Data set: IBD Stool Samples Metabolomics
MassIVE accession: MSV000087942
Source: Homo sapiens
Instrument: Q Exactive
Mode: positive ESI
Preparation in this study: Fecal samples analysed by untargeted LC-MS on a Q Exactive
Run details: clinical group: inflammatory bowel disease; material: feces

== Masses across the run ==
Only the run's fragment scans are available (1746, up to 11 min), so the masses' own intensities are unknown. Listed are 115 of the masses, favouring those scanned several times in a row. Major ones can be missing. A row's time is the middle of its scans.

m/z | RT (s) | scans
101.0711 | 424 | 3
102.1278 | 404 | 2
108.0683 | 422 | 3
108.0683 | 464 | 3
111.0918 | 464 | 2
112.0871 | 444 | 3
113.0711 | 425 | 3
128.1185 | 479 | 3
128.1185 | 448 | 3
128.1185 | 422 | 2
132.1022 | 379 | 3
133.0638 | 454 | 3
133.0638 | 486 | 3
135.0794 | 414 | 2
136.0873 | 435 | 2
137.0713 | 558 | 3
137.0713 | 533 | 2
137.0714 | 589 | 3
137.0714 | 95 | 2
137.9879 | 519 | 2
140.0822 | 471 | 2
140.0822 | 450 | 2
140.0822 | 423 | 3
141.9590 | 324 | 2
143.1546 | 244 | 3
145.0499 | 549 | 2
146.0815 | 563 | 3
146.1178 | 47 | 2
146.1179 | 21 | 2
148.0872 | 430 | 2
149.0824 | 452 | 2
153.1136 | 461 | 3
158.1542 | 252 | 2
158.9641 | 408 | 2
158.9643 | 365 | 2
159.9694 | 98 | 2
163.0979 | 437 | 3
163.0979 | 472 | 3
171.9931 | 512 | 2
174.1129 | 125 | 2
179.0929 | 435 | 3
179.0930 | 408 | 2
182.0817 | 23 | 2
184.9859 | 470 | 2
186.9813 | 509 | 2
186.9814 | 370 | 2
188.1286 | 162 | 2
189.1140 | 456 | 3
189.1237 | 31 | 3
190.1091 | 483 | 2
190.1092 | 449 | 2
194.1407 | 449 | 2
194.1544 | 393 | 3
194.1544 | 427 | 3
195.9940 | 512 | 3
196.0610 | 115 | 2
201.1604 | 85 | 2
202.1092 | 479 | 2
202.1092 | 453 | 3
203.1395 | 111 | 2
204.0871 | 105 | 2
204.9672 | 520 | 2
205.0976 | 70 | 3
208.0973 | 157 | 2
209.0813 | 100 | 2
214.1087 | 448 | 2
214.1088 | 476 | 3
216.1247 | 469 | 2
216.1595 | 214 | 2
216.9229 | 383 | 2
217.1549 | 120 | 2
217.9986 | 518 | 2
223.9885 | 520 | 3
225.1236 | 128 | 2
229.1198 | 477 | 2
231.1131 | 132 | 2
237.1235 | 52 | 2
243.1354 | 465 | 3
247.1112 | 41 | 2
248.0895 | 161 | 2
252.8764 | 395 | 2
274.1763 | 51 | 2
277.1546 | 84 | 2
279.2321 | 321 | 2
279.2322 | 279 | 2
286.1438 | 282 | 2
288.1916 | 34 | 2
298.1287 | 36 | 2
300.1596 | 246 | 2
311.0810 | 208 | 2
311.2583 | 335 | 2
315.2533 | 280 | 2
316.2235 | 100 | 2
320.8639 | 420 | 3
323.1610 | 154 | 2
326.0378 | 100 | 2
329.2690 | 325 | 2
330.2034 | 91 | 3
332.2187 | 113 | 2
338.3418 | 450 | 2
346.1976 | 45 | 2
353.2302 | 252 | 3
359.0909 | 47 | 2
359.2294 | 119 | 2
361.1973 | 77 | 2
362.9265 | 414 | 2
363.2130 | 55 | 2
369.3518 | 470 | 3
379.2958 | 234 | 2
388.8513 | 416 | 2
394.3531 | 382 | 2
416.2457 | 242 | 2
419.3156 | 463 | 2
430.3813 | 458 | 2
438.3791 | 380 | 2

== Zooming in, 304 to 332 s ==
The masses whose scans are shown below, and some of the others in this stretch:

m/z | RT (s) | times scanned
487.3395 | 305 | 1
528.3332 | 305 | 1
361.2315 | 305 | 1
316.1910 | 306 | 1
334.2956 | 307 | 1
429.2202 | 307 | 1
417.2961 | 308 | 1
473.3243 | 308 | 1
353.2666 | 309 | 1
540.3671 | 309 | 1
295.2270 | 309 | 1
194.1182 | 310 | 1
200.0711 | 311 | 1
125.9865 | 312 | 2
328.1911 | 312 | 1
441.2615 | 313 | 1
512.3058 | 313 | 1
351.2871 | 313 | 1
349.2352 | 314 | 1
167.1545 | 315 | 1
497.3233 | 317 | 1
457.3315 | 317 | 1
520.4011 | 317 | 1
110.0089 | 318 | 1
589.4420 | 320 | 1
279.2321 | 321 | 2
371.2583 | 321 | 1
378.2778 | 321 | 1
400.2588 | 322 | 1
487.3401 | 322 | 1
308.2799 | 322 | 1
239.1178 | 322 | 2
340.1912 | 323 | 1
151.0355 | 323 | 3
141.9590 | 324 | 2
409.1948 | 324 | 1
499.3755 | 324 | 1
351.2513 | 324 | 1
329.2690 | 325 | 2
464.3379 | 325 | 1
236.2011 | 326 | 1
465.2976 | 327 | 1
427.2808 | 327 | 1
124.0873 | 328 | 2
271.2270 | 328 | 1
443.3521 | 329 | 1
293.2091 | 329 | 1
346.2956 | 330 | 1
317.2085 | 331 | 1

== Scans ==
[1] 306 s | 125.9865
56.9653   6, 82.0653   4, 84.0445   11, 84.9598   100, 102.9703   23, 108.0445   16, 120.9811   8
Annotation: Probably not a sample metabolite as such: calcium adduct ion, CaC3H4NO2+.

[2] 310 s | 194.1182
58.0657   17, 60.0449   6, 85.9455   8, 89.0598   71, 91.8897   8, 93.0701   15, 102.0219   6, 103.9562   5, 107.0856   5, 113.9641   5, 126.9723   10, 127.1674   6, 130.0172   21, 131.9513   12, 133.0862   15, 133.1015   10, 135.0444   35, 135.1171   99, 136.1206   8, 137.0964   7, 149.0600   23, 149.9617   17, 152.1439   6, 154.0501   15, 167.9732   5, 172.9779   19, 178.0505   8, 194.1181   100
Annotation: Best ion formula, uncertain: C11H16NO2+.
Assigned peaks: 58.0657 C3H8N+; 60.0449 C2H6NO+; 93.0701 C7H9+; 107.0856 C8H11+; 133.1015 C10H13+; 135.0444 C8H7O2+; 135.1171 C10H15+; 137.0964 C9H13O+; 149.0600 C9H9O2+; 194.1181 C11H16NO2+ precursor

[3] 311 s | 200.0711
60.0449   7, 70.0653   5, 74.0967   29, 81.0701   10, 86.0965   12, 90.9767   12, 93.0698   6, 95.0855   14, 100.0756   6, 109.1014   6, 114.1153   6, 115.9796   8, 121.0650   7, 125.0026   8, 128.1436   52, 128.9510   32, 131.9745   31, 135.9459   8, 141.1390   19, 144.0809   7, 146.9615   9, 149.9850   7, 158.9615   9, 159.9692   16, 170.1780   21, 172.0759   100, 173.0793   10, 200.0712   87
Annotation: Best ion formula, uncertain: C12H10NO2+. The call may need more than this one scan.

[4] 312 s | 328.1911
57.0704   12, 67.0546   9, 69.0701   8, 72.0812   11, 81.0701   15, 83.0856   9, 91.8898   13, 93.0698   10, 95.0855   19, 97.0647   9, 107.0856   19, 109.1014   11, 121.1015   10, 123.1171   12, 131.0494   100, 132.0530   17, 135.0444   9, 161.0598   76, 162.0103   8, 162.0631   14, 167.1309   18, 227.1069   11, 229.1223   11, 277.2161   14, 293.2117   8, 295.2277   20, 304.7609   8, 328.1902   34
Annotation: Best ion formula, uncertain: C20H26NO3+.
Assigned peaks: 57.0704 C4H9+; 67.0546 C5H7+; 69.0701 C5H9+; 72.0812 C4H10N+; 81.0701 C6H9+; 83.0856 C6H11+; 93.0698 C7H9+; 95.0855 C7H11+; 97.0647 C6H9O+; 107.0856 C8H11+; 109.1014 C8H13+; 121.1015 C9H13+; 123.1171 C9H15+; 131.0494 C9H7O+; 135.0444 C8H7O2+; 161.0598 C10H9O2+; 227.1069 C15H15O2+; 229.1223 C15H17O2+; 328.1902 C20H26NO3+ precursor

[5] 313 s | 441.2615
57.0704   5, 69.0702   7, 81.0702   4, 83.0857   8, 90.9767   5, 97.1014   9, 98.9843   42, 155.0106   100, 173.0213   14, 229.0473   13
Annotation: A weak lead: LPG O-14:1, C20H41O8P, [M+H]+.
Assigned peaks: 57.0704 C4H9+; 69.0702 C5H9+; 81.0702 C6H9+; 83.0857 C6H11+; 97.1014 C7H13+; 98.9843 H4O4P+; 155.0106 C3H8O5P+; 173.0213 C3H10O6P+; 229.0473 C6H14O7P+

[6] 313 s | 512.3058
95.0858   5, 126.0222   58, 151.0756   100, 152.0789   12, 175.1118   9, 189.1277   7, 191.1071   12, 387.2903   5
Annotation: C27H46NO6S+; most likely C27H45NO6S as [M+H]+. No structure assigned.
Assigned peaks: 95.0858 C7H11+; 126.0222 C2H8NO3S+; 151.0756 C9H11O2+; 175.1118 C12H15O+; 189.1277 C13H17O+; 191.1071 C12H15O2+; 387.2903 C25H39O3+
Chance of each structure for C27H45NO6S [M+H]+: Cc1c(O)cc2c(c1C)OC(C)(CCCC(C)CCCC(C)CCC(=O)NCCS(=O)(=O)O)CC2 (in silico) (0.17); something else (0.83)

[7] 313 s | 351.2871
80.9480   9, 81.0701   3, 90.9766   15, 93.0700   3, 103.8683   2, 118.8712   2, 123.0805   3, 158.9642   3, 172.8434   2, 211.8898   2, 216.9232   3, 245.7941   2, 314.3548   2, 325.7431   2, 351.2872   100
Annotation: By mass alone: 123.0805 C8H11O+, 93.0700 C7H9+, 81.0701 C6H9+.

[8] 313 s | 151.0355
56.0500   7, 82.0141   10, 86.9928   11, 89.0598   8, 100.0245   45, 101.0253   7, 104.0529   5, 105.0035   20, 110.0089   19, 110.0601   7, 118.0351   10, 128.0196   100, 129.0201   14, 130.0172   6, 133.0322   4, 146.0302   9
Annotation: Probably not a sample metabolite as such: magnesium adduct ion, MgC5H7N2O2+.

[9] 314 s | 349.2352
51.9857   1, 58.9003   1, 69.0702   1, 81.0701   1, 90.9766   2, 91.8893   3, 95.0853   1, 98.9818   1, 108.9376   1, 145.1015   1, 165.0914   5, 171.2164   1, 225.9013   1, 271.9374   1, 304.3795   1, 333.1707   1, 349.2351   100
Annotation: Ion formula C19H34NaO4+; adduct and structure open. This ion alone may not settle the call.

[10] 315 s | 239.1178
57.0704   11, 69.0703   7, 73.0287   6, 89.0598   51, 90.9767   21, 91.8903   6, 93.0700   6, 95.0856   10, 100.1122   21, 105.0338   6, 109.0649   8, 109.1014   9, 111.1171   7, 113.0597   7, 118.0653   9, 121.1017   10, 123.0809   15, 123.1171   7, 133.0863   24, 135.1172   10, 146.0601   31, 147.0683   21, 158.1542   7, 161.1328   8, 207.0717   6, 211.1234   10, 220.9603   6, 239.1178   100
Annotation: Best ion formula, uncertain: C15H15N2O+. This scan alone may not settle the call.

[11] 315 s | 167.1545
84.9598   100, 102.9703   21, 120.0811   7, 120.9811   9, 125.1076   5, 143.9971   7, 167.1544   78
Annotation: Best ion formula, uncertain: C10H19N2+. The call may need more than this one scan. Some main peaks are unassigned, so the spectrum may be mixed.

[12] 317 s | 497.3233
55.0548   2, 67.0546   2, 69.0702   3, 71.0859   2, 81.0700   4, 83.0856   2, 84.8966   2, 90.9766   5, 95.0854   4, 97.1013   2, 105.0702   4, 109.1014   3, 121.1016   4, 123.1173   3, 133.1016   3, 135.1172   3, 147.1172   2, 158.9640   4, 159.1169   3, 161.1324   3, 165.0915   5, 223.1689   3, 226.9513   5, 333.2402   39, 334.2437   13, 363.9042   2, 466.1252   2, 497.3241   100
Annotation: By mass alone: 165.0915 C10H13O2+, 161.1324 C12H17+, 159.1169 C12H15+, 147.1172 C11H15+, 135.1172 C10H15+, 133.1016 C10H13+, 123.1173 C9H15+, 121.1016 C9H13+, 109.1014 C8H13+, 105.0702 C8H9+, 97.1013 C7H13+, 95.0854 C7H11+, 83.0856 C6H11+, 81.0700 C6H9+, 71.0859 C5H11+, 69.0702 C5H9+, 67.0546 C5H7+, 55.0548 C4H7+.

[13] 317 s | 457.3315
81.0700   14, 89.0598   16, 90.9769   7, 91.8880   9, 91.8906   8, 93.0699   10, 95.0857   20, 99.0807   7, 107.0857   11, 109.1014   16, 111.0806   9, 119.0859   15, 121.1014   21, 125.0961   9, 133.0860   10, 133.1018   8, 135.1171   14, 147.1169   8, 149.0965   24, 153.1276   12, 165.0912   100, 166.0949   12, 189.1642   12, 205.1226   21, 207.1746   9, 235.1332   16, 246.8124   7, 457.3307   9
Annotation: Ion formula C29H45O4+; adduct and structure open. Class: Prenol lipids.
Assigned peaks: 81.0700 C6H9+; 93.0699 C7H9+; 95.0857 C7H11+; 99.0807 C6H11O+; 107.0857 C8H11+; 109.1014 C8H13+; 111.0806 C7H11O+; 119.0859 C9H11+; 121.1014 C9H13+; 125.0961 C8H13O+; 133.1018 C10H13+; 135.1171 C10H15+; 147.1169 C11H15+; 149.0965 C10H13O+; 153.1276 C10H17O+; 165.0912 C10H13O2+; 189.1642 C14H21+; 205.1226 C13H17O2+; 207.1746 C14H23O+; 235.1332 C14H19O3+; 457.3307 C29H45O4+ precursor
Chance of each structure for C29H44O4 [M+H]+: CC(=CCCC(C)=CCCC1(C)CCc2c(C)c(O)c(C)c(C)c2O1)CCC=C(CO)CO (0.24); COc1cc(C)c(OC)c(CC=C(C)CC(O)C=C(C)CCCC(C)C(=O)CC=C(C)C)c1 (in silico) (0.05); COc1cc(C)c(OC)c(CC=C(C)CCC=C(C)CCCC(C)C(=O)CC2OC2(C)C)c1 (0.03); something else (0.68)

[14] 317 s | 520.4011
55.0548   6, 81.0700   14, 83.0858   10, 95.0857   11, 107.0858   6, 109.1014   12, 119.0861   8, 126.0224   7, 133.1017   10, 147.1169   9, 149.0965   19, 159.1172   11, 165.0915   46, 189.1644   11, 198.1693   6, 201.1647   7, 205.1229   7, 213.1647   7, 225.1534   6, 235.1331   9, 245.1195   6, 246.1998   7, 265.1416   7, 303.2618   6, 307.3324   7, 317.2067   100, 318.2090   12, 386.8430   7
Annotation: By mass alone: 165.0915 C10H13O2+, 159.1172 C12H15+, 149.0965 C10H13O+, 147.1169 C11H15+, 133.1017 C10H13+, 119.0861 C9H11+, 109.1014 C8H13+, 107.0858 C8H11+, 95.0857 C7H11+, 83.0858 C6H11+, 81.0700 C6H9+, 55.0548 C4H7+.

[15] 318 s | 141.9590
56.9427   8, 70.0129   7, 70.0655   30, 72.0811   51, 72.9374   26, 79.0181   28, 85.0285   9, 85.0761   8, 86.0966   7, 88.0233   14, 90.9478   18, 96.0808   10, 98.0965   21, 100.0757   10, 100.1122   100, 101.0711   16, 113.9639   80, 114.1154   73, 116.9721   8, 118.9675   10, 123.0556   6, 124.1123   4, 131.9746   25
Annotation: Precursor loses CO to 113.9639.

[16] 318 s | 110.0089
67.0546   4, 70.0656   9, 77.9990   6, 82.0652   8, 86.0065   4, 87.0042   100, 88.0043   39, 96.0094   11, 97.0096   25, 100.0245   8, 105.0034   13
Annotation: Probably not a sample metabolite as such: magnesium adduct ion, MgC3H4NO2+. This scan alone may not settle the call.

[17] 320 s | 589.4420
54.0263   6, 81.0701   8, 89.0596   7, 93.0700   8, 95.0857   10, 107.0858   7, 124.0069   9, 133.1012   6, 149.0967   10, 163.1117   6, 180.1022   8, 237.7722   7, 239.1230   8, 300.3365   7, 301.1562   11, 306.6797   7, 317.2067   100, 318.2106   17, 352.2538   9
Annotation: Formula candidates: C31H61N2O8+ 0.26. By mass alone: 163.1117 C11H15O+, 149.0967 C10H13O+, 133.1012 C10H13+, 107.0858 C8H11+, 95.0857 C7H11+, 93.0700 C7H9+, 89.0596 C4H9O2+, 81.0701 C6H9+.

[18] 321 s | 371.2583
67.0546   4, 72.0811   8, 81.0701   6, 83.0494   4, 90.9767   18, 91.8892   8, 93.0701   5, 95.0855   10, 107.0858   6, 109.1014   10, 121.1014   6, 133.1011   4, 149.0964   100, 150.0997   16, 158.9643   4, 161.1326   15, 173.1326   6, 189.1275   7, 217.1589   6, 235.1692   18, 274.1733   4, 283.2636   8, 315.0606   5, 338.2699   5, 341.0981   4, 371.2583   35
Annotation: C24H35O3+; most likely C24H34O3 as [M+H]+. No structure assigned.
Assigned peaks: 67.0546 C5H7+; 81.0701 C6H9+; 83.0494 C5H7O+; 93.0701 C7H9+; 95.0855 C7H11+; 107.0858 C8H11+; 109.1014 C8H13+; 121.1014 C9H13+; 133.1011 C10H13+; 149.0964 C10H13O+; 161.1326 C12H17+; 173.1326 C13H17+; 189.1275 C13H17O+; 217.1589 C15H21O+; 235.1692 C15H23O2+; 371.2583 C24H35O3+ precursor
Chance of each structure for C24H34O3 [M+H]+: CC(=CCCC1(C)CCc2c(C)cc(C)c(C)c2O1)CCC=C(C)C(=O)O (in silico) (0.14); COc1ccc(CC=C(C)CCC=C(C)CC2CC(C)C(=O)O2)c(C)c1C (in silico) (0.05); something else (0.81)

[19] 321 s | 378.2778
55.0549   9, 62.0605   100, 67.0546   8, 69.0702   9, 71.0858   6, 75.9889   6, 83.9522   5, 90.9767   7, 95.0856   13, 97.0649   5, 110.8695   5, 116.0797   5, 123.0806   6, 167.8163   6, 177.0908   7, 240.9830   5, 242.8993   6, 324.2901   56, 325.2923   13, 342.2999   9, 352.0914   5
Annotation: Best ion formula, uncertain: C20H41ClNO3+.
Assigned peaks: 55.0549 C4H7+; 62.0605 C2H8NO+; 67.0546 C5H7+; 69.0702 C5H9+; 71.0858 C5H11+; 95.0856 C7H11+; 97.0649 C6H9O+; 123.0806 C8H11O+; 324.2901 C20H38NO2+; 342.2999 C20H40NO3+
Chance of each structure for C20H40ClNO3 [M+H]+: CCCCCCCCC(O)C(Cl)CCCCCCCC(=O)NCCO (in silico) (0.06); CCCCCCCCC(Cl)C(O)CCCCCCCC(=O)NCCO (in silico) (0.05); CCCCCCC(O)C(Cl)CCCCCCCCCC(=O)NCCO (in silico) (0.04); something else (0.85)

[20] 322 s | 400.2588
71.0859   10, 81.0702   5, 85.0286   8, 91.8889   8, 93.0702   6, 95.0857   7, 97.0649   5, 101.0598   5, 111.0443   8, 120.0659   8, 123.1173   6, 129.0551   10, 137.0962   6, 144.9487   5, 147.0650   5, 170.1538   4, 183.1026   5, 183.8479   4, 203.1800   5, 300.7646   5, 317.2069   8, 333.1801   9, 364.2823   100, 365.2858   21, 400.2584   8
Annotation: Precursor loses HCl to 364.2823. By mass alone: 137.0962 C9H13O+, 129.0551 C6H9O3+, 123.1173 C9H15+, 120.0659 C4H10NO3+, 111.0443 C6H7O2+, 95.0857 C7H11+, 93.0702 C7H9+, 85.0286 C4H5O2+, 81.0702 C6H9+, 71.0859 C5H11+.

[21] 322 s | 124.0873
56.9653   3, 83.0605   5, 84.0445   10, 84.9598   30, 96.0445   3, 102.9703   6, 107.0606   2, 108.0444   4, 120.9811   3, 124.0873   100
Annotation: Best ion formula, uncertain: C6H10N3+. The call may need more than this one scan.

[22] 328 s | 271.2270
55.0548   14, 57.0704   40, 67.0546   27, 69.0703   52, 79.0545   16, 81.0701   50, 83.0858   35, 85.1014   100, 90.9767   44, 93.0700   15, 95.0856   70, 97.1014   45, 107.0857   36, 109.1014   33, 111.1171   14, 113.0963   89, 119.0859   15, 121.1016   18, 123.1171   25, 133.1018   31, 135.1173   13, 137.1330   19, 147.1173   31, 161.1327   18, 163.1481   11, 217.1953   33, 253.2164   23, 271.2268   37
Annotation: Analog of FA 18:2;O; mass difference -26.0157, -C2H2. So [M+H]+ of C16H30O3. The link is tentative.
Assigned peaks: 55.0548 C4H7+; 57.0704 C4H9+; 67.0546 C5H7+; 69.0703 C5H9+; 79.0545 C6H7+; 81.0701 C6H9+; 83.0858 C6H11+; 85.1014 C6H13+; 93.0700 C7H9+; 95.0856 C7H11+; 97.1014 C7H13+; 107.0857 C8H11+; 109.1014 C8H13+; 111.1171 C8H15+; 113.0963 C7H13O+; 119.0859 C9H11+; 121.1016 C9H13+; 123.1171 C9H15+; 133.1018 C10H13+; 135.1173 C10H15+; 137.1330 C10H17+; 147.1173 C11H15+; 217.1953 C16H25+; 253.2164 C16H29O2+; 271.2268 C16H31O3+ precursor

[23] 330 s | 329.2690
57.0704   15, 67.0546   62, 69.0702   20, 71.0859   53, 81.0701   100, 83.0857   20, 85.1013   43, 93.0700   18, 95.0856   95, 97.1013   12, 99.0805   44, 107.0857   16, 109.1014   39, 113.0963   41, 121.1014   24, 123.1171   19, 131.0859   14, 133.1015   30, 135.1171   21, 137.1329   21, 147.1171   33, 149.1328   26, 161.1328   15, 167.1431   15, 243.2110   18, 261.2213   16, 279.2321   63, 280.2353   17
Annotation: C19H37O4+; most likely C19H36O4 as [M+H]+. No structure assigned.
Assigned peaks: 57.0704 C4H9+; 67.0546 C5H7+; 69.0702 C5H9+; 71.0859 C5H11+; 81.0701 C6H9+; 83.0857 C6H11+; 85.1013 C6H13+; 93.0700 C7H9+; 95.0856 C7H11+; 97.1013 C7H13+; 99.0805 C6H11O+; 107.0857 C8H11+; 109.1014 C8H13+; 113.0963 C7H13O+; 121.1014 C9H13+; 123.1171 C9H15+; 131.0859 C10H11+; 133.1015 C10H13+; 135.1171 C10H15+; 137.1329 C10H17+; 147.1171 C11H15+; 149.1328 C11H17+; 161.1328 C12H17+; 167.1431 C11H19O+; 243.2110 C18H27+; 261.2213 C18H29O+; 279.2321 C18H31O2+

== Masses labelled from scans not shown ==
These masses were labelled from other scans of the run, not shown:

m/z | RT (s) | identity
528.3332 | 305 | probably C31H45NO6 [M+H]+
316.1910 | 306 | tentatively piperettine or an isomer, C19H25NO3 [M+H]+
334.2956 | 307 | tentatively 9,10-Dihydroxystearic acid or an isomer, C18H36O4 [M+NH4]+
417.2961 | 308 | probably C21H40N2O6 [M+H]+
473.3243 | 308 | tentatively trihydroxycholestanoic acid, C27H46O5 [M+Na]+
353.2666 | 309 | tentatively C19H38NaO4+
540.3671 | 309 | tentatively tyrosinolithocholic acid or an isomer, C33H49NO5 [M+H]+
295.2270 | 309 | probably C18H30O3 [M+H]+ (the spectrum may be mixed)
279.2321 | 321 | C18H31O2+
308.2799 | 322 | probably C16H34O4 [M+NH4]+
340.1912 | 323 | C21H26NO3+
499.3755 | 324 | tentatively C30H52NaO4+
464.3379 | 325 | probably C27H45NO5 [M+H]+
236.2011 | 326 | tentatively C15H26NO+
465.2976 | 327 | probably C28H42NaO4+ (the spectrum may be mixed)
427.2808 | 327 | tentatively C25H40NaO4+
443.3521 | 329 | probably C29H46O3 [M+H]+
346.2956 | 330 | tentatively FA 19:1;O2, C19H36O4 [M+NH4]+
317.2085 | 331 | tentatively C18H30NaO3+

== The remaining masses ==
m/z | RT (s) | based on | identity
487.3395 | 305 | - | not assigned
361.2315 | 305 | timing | probably [M+2Na-H]+ of the molecule that gives 334.2956 (tentatively 9,10-Dihydroxystearic acid or an isomer)
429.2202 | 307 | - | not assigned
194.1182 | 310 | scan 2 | tentatively C11H16NO2+
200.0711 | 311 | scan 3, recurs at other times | tentatively C12H10NO2+ (perhaps background, or a peak's tail)
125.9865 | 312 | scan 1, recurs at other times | probably a calcium adduct ion (perhaps background, or a peak's tail)
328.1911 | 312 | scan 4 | tentatively C20H26NO3+
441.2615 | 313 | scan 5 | tentatively LPG O-14:1, C20H41O8P [M+H]+
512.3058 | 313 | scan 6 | probably C27H45NO6S [M+H]+
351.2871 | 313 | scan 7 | not assigned
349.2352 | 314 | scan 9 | probably C19H34NaO4+
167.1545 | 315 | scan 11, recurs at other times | tentatively C10H19N2+ (the spectrum may be mixed) (perhaps background, or a peak's tail)
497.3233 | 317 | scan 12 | not assigned
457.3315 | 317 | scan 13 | C29H45O4+
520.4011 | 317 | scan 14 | not assigned
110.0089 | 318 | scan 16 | probably a magnesium adduct ion
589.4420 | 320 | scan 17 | not assigned
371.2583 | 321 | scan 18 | probably C24H34O3 [M+H]+
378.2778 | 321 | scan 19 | tentatively C20H41ClNO3+
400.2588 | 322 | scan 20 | not assigned
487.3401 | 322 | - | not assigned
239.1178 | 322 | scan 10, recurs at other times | tentatively C15H15N2O+ (perhaps background, or a peak's tail)
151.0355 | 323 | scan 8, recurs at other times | probably a magnesium adduct ion (perhaps background, or a peak's tail)
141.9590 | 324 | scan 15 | not assigned
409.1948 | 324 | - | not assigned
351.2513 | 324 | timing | probably [M+Na]+ of the molecule that gives 329.2690 (C19H36O4)
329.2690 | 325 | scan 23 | probably C19H36O4 [M+H]+
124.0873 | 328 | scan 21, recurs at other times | tentatively C6H10N3+ (perhaps background, or a peak's tail)
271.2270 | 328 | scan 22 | probably C16H30O3 [M+H]+
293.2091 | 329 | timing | probably [M+Na]+ of the molecule that gives 271.2270 (C16H30O3)

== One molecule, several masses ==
- At 307 s, 2 masses probably come from one molecule, tentatively 9,10-Dihydroxystearic acid or an isomer (C18H36O4): 334.2956 [M+NH4]+ and 361.2315 [M+2Na-H]+.
- At 325 s, 2 masses probably come from one molecule, C19H36O4: 329.2690 [M+H]+ and 351.2513 [M+Na]+.
- At 328 s, 2 masses probably come from one molecule, C16H30O3: 271.2270 [M+H]+ and 293.2091 [M+Na]+.